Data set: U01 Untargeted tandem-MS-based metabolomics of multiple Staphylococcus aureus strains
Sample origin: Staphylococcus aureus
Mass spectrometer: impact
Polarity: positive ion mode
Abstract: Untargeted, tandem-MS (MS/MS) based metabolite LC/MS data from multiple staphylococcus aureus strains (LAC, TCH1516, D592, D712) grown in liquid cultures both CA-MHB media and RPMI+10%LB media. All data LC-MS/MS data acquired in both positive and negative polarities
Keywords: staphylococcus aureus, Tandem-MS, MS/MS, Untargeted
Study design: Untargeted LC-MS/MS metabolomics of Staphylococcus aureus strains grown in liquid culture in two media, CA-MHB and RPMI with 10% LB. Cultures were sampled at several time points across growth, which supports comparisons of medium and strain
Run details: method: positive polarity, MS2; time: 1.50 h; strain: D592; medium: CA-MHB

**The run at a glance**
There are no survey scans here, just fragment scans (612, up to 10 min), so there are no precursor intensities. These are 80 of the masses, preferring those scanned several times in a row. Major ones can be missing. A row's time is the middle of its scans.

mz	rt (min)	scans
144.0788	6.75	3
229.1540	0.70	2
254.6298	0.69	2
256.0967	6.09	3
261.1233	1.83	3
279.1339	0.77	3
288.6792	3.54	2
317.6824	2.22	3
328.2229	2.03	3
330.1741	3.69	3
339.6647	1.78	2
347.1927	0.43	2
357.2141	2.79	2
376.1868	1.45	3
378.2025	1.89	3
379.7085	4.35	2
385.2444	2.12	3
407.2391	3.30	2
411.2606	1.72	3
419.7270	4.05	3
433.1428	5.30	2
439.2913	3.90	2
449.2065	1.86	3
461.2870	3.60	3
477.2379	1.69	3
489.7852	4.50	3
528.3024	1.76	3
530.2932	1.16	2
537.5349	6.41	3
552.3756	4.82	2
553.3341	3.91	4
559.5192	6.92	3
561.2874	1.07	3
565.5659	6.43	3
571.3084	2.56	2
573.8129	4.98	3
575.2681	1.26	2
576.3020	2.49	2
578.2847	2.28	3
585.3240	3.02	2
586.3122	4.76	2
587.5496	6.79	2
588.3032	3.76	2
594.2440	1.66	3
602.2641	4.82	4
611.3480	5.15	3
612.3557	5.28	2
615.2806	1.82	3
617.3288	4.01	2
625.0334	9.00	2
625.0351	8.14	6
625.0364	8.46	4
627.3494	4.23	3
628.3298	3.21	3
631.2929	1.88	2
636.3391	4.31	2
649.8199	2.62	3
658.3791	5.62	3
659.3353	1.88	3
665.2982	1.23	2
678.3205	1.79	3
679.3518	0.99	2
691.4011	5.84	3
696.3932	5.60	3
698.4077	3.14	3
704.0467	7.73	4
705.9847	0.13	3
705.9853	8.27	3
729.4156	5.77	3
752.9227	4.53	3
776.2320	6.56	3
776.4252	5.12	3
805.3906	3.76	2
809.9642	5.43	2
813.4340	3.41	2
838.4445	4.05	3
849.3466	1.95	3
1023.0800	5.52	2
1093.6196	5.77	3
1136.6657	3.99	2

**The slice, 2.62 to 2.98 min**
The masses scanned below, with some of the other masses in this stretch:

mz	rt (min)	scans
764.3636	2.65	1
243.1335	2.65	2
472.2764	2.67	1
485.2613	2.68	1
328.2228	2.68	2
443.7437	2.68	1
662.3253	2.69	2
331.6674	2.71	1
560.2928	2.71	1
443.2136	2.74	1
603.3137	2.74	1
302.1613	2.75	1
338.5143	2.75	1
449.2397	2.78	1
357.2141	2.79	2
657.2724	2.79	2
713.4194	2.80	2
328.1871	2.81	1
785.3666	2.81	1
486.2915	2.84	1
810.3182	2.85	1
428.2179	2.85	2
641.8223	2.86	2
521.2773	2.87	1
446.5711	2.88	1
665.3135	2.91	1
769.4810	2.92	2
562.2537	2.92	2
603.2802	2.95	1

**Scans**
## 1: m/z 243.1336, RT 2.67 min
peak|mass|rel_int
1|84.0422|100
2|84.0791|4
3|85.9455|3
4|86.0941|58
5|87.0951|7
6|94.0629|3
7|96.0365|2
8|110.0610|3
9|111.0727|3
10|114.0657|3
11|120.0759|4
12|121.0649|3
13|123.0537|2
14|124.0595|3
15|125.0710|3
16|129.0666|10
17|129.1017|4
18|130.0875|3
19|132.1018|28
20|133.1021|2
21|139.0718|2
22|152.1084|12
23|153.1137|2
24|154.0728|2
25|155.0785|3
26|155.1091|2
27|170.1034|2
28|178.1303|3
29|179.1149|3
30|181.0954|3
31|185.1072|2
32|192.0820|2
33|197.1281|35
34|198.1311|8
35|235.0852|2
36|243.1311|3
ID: Composition C11H19N2O4+; not identified further. A better scan would help confirm this.

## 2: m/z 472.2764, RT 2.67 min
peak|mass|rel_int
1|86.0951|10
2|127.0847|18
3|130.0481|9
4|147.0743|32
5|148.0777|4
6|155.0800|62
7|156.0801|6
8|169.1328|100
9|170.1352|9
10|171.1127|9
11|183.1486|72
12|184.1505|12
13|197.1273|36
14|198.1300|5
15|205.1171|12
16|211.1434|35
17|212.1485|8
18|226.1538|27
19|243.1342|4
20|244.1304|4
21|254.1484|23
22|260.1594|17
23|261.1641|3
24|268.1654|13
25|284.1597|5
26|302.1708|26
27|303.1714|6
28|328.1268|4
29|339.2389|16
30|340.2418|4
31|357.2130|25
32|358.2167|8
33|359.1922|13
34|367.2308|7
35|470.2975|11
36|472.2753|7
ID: Ion C21H38N5O7+, likely [M+H]+ of C21H37N5O7; structure open.
Peaks:
- m/z 86.0951 C5H12N+
- m/z 155.0800 C7H11N2O2+
- m/z 156.0801 C11H10N+
- m/z 169.1328 C9H17N2O+
- m/z 171.1127 C8H15N2O2+
- m/z 183.1486 C10H19N2O+
- m/z 197.1273 C10H17N2O2+
- m/z 205.1171 C8H17N2O4+
- m/z 211.1434 C11H19N2O2+
- m/z 226.1538 C11H20N3O2+
- m/z 254.1484 C12H20N3O3+
- m/z 260.1594 C11H22N3O4+
- m/z 268.1654 C13H22N3O3+
- m/z 284.1597 C13H22N3O4+
- m/z 302.1708 C13H24N3O5+
- m/z 357.2130 C16H29N4O5+
- m/z 367.2308 C18H31N4O4+
- m/z 472.2753 precursor

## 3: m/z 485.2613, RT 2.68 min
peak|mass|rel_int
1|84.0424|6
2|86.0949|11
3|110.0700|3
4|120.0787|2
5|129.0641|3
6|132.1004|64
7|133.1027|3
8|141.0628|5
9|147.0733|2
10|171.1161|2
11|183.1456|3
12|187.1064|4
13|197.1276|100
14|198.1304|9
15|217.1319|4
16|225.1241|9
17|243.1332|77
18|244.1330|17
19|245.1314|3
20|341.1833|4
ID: Composition C22H37N4O8+; not identified further. A better scan would help confirm this.
Peaks:
- m/z 86.0949 C5H12N+
- m/z 132.1004 C6H14NO2+
- m/z 187.1064 C8H15N2O3+
- m/z 197.1276 C10H17N2O2+
- m/z 217.1319 C13H17N2O+
- m/z 225.1241 C11H17N2O3+
- m/z 243.1332 C11H19N2O4+
- m/z 244.1330 C15H18NO2+

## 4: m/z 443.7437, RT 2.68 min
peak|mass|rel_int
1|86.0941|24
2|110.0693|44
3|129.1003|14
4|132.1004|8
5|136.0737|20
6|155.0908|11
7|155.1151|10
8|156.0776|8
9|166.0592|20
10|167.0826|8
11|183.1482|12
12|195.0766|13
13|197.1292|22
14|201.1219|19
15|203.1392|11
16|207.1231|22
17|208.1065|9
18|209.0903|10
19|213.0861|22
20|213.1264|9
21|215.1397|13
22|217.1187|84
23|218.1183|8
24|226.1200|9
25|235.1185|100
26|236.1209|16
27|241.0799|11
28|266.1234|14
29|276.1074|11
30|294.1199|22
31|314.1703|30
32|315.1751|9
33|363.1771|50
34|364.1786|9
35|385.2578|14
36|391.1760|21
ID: Unassigned.

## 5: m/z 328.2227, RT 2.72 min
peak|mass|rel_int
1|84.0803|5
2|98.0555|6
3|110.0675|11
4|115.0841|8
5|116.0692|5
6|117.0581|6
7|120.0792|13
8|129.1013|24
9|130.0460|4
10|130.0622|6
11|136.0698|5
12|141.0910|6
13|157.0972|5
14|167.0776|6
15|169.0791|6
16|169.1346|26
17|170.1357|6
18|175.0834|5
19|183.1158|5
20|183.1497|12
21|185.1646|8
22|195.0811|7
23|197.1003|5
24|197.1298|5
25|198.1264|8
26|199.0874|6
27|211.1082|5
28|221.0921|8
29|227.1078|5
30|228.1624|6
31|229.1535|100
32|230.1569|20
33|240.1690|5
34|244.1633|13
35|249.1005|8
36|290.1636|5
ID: Ion C16H30N3O4+, likely [M+H]+ of C16H29N3O4; structure open.
Candidates for C16H29N3O4 [M+H]+, with the chance of each:
- Diprotin B, CC(C)CC(NC(=O)C1CCCN1C(=O)C(N)C(C)C)C(=O)O: 0.29
- CCC(C)C(NC(=O)C1CCCN1C(=O)C(N)C(C)C)C(=O)O: 0.21
- CC(C)C(N)C(=O)N1CCCC1C(=O)NC(C(=O)O)C(C)(C)C: 0.03
- not listed: 0.47
Peaks:
- m/z 84.0803 C5H10N+
- m/z 116.0692 C5H10NO2+
- m/z 120.0792 C8H10N+
- m/z 129.1013 C6H13N2O+
- m/z 136.0698 C3H10N3O3+
- m/z 141.0910 C8H13O2+
- m/z 157.0972 C7H13N2O2+
- m/z 183.1158 C14H15+
- m/z 183.1497 C10H19N2O+
- m/z 185.1646 C10H21N2O+
- m/z 197.1298 C15H17+
- m/z 198.1264 C14H16N+
- m/z 211.1082 C10H15N2O3+
- m/z 229.1535 C11H21N2O3+
- m/z 240.1690 C12H22N3O2+
- m/z 244.1633 C11H22N3O3+

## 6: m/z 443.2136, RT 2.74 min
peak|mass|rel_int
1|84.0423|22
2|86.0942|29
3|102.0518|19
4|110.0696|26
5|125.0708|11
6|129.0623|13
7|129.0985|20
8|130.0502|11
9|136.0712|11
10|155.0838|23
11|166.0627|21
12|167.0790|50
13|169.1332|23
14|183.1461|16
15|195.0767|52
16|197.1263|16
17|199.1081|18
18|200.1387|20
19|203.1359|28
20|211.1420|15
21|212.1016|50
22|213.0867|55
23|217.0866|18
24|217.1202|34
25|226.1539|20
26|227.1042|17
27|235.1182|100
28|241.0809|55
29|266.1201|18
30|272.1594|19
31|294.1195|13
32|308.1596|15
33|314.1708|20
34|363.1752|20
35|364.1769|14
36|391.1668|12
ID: Tentative composition C19H31N4O8+.
Peaks:
- m/z 110.0696 C5H8N3+
- m/z 125.0708 C6H9N2O+
- m/z 130.0502 C5H8NO3+
- m/z 136.0712 C3H10N3O3+
- m/z 155.0838 C12H11+
- m/z 169.1332 C9H17N2O+
- m/z 195.0767 C9H11N2O3+
- m/z 197.1263 C10H17N2O2+
- m/z 199.1081 C9H15N2O3+
- m/z 200.1387 C9H18N3O2+
- m/z 211.1420 C11H19N2O2+
- m/z 212.1016 C9H14N3O3+
- m/z 213.0867 C9H13N2O4+
- m/z 217.0866 C13H13O3+
- m/z 217.1202 C14H17O2+
- m/z 226.1539 C11H20N3O2+
- m/z 241.0809 C10H13N2O5+
- m/z 272.1594 C12H22N3O4+
- m/z 308.1596 C15H22N3O4+
- m/z 314.1708 C14H24N3O5+
- m/z 363.1752 C15H27N2O8+

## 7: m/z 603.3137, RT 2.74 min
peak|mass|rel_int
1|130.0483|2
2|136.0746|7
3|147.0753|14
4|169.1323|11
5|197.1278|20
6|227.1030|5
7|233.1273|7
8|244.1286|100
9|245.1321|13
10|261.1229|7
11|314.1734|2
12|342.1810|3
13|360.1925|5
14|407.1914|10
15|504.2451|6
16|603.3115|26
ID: [M+H]+ of C29H42N6O8; probably CC(C)C(N)C(=O)N1CCCC1C(=O)NC(Cc1ccc(O)cc1)C(=O)N1CCCC1C(=O)NC(CCC(N)=O)C(=O)O or a near isomer.
Peaks:
- m/z 136.0746 C8H10NO+
- m/z 147.0753 C5H11N2O3+
- m/z 169.1323 C9H17N2O+
- m/z 197.1278 C10H17N2O2+
- m/z 233.1273 C13H17N2O2+
- m/z 244.1286 C10H18N3O4+
- m/z 261.1229 C14H17N2O3+
- m/z 504.2451 C24H34N5O7+
- m/z 603.3115 precursor

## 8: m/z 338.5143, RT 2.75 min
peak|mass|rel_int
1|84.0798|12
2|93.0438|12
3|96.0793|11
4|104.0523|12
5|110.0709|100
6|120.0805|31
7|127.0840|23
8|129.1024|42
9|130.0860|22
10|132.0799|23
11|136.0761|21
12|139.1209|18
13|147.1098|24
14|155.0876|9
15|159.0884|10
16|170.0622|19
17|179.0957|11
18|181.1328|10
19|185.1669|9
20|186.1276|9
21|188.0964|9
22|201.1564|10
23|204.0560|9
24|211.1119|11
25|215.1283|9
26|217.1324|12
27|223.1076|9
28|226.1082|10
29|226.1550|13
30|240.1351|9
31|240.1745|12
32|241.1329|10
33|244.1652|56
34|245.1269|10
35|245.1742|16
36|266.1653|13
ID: Low-mass fragments fit 136.0761 C8H10NO+, 132.0799 C9H10N+, 129.1024 C6H13N2O+, 120.0805 C8H10N+, 84.0798 C5H10N+.

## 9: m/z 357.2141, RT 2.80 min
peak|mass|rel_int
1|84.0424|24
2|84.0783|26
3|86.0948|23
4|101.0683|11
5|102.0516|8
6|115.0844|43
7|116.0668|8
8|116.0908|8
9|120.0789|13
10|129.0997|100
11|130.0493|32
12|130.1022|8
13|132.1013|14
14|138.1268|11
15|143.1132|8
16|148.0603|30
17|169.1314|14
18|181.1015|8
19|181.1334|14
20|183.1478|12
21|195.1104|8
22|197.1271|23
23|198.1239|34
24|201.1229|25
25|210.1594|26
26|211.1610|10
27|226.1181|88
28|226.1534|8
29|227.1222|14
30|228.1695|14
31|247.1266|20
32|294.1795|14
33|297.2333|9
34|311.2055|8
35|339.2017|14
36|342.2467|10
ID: Tentative composition C16H29N4O5+.
Peaks:
- m/z 86.0948 C5H12N+
- m/z 120.0789 C8H10N+
- m/z 130.0493 C5H8NO3+
- m/z 132.1013 C6H14NO2+
- m/z 138.1268 C9H16N+
- m/z 148.0603 C5H10NO4+
- m/z 169.1314 C9H17N2O+
- m/z 181.1015 C14H13+
- m/z 181.1334 C10H17N2O+
- m/z 183.1478 C10H19N2O+
- m/z 195.1104 C10H15N2O2+
- m/z 197.1271 C10H17N2O2+
- m/z 201.1229 C9H17N2O3+
- m/z 210.1594 C11H20N3O+
- m/z 226.1181 C10H16N3O3+
- m/z 226.1534 C11H20N3O2+
- m/z 228.1695 C11H22N3O2+
- m/z 247.1266 C10H19N2O5+
- m/z 294.1795 C15H24N3O3+
- m/z 311.2055 C15H27N4O3+
- m/z 339.2017 C16H27N4O4+

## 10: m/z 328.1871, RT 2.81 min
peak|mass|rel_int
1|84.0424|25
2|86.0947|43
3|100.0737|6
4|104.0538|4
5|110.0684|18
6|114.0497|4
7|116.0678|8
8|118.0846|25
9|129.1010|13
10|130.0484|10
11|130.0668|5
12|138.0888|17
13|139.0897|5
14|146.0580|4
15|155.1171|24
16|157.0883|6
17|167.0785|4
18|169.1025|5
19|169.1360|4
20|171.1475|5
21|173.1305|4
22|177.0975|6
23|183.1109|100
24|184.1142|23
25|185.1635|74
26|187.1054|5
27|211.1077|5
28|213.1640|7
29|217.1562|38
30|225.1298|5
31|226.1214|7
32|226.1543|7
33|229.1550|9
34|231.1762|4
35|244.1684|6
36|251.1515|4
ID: Tentative composition C15H26N3O5+.
Peaks:
- m/z 86.0947 C5H12N+
- m/z 118.0846 C5H12NO2+
- m/z 129.1010 C6H13N2O+
- m/z 130.0484 C5H8NO3+
- m/z 146.0580 C9H8NO+
- m/z 155.1171 C8H15N2O+
- m/z 171.1475 C9H19N2O+
- m/z 173.1305 C13H17+
- m/z 183.1109 C9H15N2O2+
- m/z 185.1635 C10H21N2O+
- m/z 187.1054 C8H15N2O3+
- m/z 211.1077 C10H15N2O3+
- m/z 226.1543 C11H20N3O2+
- m/z 229.1550 C11H21N2O3+

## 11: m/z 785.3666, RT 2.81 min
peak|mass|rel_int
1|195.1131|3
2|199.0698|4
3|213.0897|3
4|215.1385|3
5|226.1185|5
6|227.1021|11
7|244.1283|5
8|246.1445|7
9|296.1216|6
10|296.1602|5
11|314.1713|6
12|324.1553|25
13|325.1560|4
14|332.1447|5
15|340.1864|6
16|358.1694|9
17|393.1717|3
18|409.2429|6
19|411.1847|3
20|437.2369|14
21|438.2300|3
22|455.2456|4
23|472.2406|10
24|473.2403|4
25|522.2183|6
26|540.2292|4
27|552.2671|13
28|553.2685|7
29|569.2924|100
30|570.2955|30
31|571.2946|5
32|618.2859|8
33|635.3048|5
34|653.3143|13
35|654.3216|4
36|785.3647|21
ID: Tentative composition C33H53N8O14+.
Peaks:
- m/z 199.0698 C8H11N2O4+
- m/z 226.1185 C10H16N3O3+
- m/z 653.3143 C29H45N6O11+
- m/z 785.3647 precursor

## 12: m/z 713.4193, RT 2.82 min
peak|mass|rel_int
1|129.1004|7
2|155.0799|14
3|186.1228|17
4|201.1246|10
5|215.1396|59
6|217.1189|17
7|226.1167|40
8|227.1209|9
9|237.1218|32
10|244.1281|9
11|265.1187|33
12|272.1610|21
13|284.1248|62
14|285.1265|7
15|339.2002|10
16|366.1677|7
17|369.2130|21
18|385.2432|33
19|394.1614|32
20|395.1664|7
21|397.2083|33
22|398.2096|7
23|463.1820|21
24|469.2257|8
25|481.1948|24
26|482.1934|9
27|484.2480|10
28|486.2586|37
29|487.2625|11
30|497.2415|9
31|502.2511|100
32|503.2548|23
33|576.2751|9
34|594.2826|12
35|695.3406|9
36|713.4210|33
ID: Ion C32H57N8O10+, likely [M+H]+ of C32H56N8O10; structure open. A better scan would help confirm this.
Peaks:
- m/z 155.0799 C7H11N2O2+
- m/z 186.1228 C8H16N3O2+
- m/z 215.1396 C10H19N2O3+
- m/z 226.1167 C10H16N3O3+
- m/z 237.1218 C12H17N2O3+
- m/z 394.1614 C18H24N3O7+
- m/z 481.1948 C15H29N8O10+
- m/z 482.1934 C19H28N7O8+
- m/z 502.2511 C21H36N5O9+
- m/z 713.4210 precursor

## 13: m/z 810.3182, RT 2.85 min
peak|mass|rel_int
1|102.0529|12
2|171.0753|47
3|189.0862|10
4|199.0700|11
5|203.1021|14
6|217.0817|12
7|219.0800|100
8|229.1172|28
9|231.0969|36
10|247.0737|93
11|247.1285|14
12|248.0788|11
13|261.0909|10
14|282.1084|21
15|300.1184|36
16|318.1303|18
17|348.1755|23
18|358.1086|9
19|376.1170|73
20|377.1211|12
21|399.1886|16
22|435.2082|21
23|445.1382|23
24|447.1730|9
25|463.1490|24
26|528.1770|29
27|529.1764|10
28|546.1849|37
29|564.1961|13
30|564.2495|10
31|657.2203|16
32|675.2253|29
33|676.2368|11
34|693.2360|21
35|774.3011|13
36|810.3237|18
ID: Tentative composition C31H52N7O16S+.
Candidates for C31H51N7O16S [M+H]+, with the chance of each:
- CSCCC(NC(=O)C(N)CC(=O)O)C(=O)NC(CCC(=O)O)C(=O)NC(CO)C(=O)NC(C(=O)NC(CCC(=O)O)C(=O)NC(C(=O)O)C(C)C)C(C)O (in silico): 0.12
- not listed: 0.88
Peaks:
- m/z 171.0753 C7H11N2O3+
- m/z 810.3237 precursor

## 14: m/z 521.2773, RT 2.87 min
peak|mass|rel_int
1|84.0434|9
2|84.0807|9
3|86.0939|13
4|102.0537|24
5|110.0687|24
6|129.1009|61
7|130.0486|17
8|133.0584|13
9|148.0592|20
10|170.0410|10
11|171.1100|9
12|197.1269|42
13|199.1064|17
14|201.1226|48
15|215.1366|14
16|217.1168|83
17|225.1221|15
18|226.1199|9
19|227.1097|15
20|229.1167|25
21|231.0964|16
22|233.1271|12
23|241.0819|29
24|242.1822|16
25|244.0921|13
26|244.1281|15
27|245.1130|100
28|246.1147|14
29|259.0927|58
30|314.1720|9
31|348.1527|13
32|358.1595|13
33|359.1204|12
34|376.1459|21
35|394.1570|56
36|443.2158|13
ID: Low-mass fragments fit 102.0537 C4H8NO2+, 84.0807 C5H10N+.

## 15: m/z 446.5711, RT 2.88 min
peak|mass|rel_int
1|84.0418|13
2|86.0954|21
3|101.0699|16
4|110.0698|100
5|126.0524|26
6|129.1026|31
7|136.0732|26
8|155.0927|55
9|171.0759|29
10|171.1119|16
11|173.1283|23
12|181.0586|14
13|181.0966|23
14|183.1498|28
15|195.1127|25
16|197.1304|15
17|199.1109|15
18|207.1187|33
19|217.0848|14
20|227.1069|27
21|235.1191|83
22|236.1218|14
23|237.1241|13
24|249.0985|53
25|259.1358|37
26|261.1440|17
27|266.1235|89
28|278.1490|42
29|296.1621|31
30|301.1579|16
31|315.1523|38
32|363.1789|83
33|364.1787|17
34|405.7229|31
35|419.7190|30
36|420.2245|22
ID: Low-mass fragments fit 129.1026 C6H13N2O+, 101.0699 C4H9N2O+, 86.0954 C5H12N+.

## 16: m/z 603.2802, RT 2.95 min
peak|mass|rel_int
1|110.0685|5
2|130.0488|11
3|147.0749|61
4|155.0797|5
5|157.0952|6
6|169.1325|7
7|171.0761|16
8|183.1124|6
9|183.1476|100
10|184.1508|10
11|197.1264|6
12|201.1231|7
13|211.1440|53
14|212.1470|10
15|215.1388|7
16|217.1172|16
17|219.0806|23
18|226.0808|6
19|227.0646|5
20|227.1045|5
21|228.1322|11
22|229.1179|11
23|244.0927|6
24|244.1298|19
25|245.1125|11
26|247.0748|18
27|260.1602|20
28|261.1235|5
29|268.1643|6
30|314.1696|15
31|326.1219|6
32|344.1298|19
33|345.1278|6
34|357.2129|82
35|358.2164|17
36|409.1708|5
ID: Ion C25H43N6O9S+, likely [M+H]+ of C25H42N6O9S; structure open. A better scan would help confirm this.
Peaks:
- m/z 130.0488 C5H8NO3+
- m/z 147.0749 C5H11N2O3+
- m/z 155.0797 C7H11N2O2+
- m/z 169.1325 C9H17N2O+
- m/z 171.0761 C7H11N2O3+
- m/z 183.1124 C9H15N2O2+
- m/z 183.1476 C10H19N2O+
- m/z 197.1264 C10H17N2O2+
- m/z 201.1231 C9H17N2O3+
- m/z 211.1440 C11H19N2O2+
- m/z 215.1388 C10H19N2O3+
- m/z 226.0808 C9H12N3O4+
- m/z 228.1322 C10H18N3O3+
- m/z 244.0927 C9H14N3O5+
- m/z 260.1602 C11H22N3O4+
- m/z 268.1643 C13H22N3O3+
- m/z 344.1298 C15H22NO8+

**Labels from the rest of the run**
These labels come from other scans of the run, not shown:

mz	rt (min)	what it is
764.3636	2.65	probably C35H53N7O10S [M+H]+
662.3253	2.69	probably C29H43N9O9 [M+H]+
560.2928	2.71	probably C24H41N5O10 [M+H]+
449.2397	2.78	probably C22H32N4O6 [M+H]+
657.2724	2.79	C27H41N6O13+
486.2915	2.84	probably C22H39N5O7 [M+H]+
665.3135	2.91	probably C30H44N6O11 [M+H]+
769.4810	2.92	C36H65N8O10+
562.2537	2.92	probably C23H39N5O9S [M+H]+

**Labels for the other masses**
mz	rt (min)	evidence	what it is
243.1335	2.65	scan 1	probably C11H19N2O4+
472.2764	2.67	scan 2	probably C21H37N5O7 [M+H]+
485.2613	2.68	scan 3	probably C22H37N4O8+
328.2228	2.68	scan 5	probably C16H29N3O4 [M+H]+
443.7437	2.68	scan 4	unassigned
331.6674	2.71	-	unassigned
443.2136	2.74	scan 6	tentatively C19H31N4O8+
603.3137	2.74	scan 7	likely CC(C)C(N)C(=O)N1CCCC1C(=O)NC(Cc1ccc(O)cc1)C(=O)N1CCCC1C(=O)NC(CCC(N)=O)C(=O)O or an isomer, C29H42N6O8 [M+H]+
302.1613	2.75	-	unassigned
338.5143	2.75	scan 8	unassigned
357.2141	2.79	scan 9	tentatively C16H29N4O5+
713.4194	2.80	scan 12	probably C32H56N8O10 [M+H]+
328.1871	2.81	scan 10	tentatively C15H26N3O5+
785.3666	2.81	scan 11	tentatively C33H53N8O14+
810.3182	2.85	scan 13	tentatively C31H52N7O16S+
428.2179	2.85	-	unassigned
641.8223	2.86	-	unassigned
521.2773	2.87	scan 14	unassigned
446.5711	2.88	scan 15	unassigned
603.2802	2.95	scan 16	probably C25H42N6O9S [M+H]+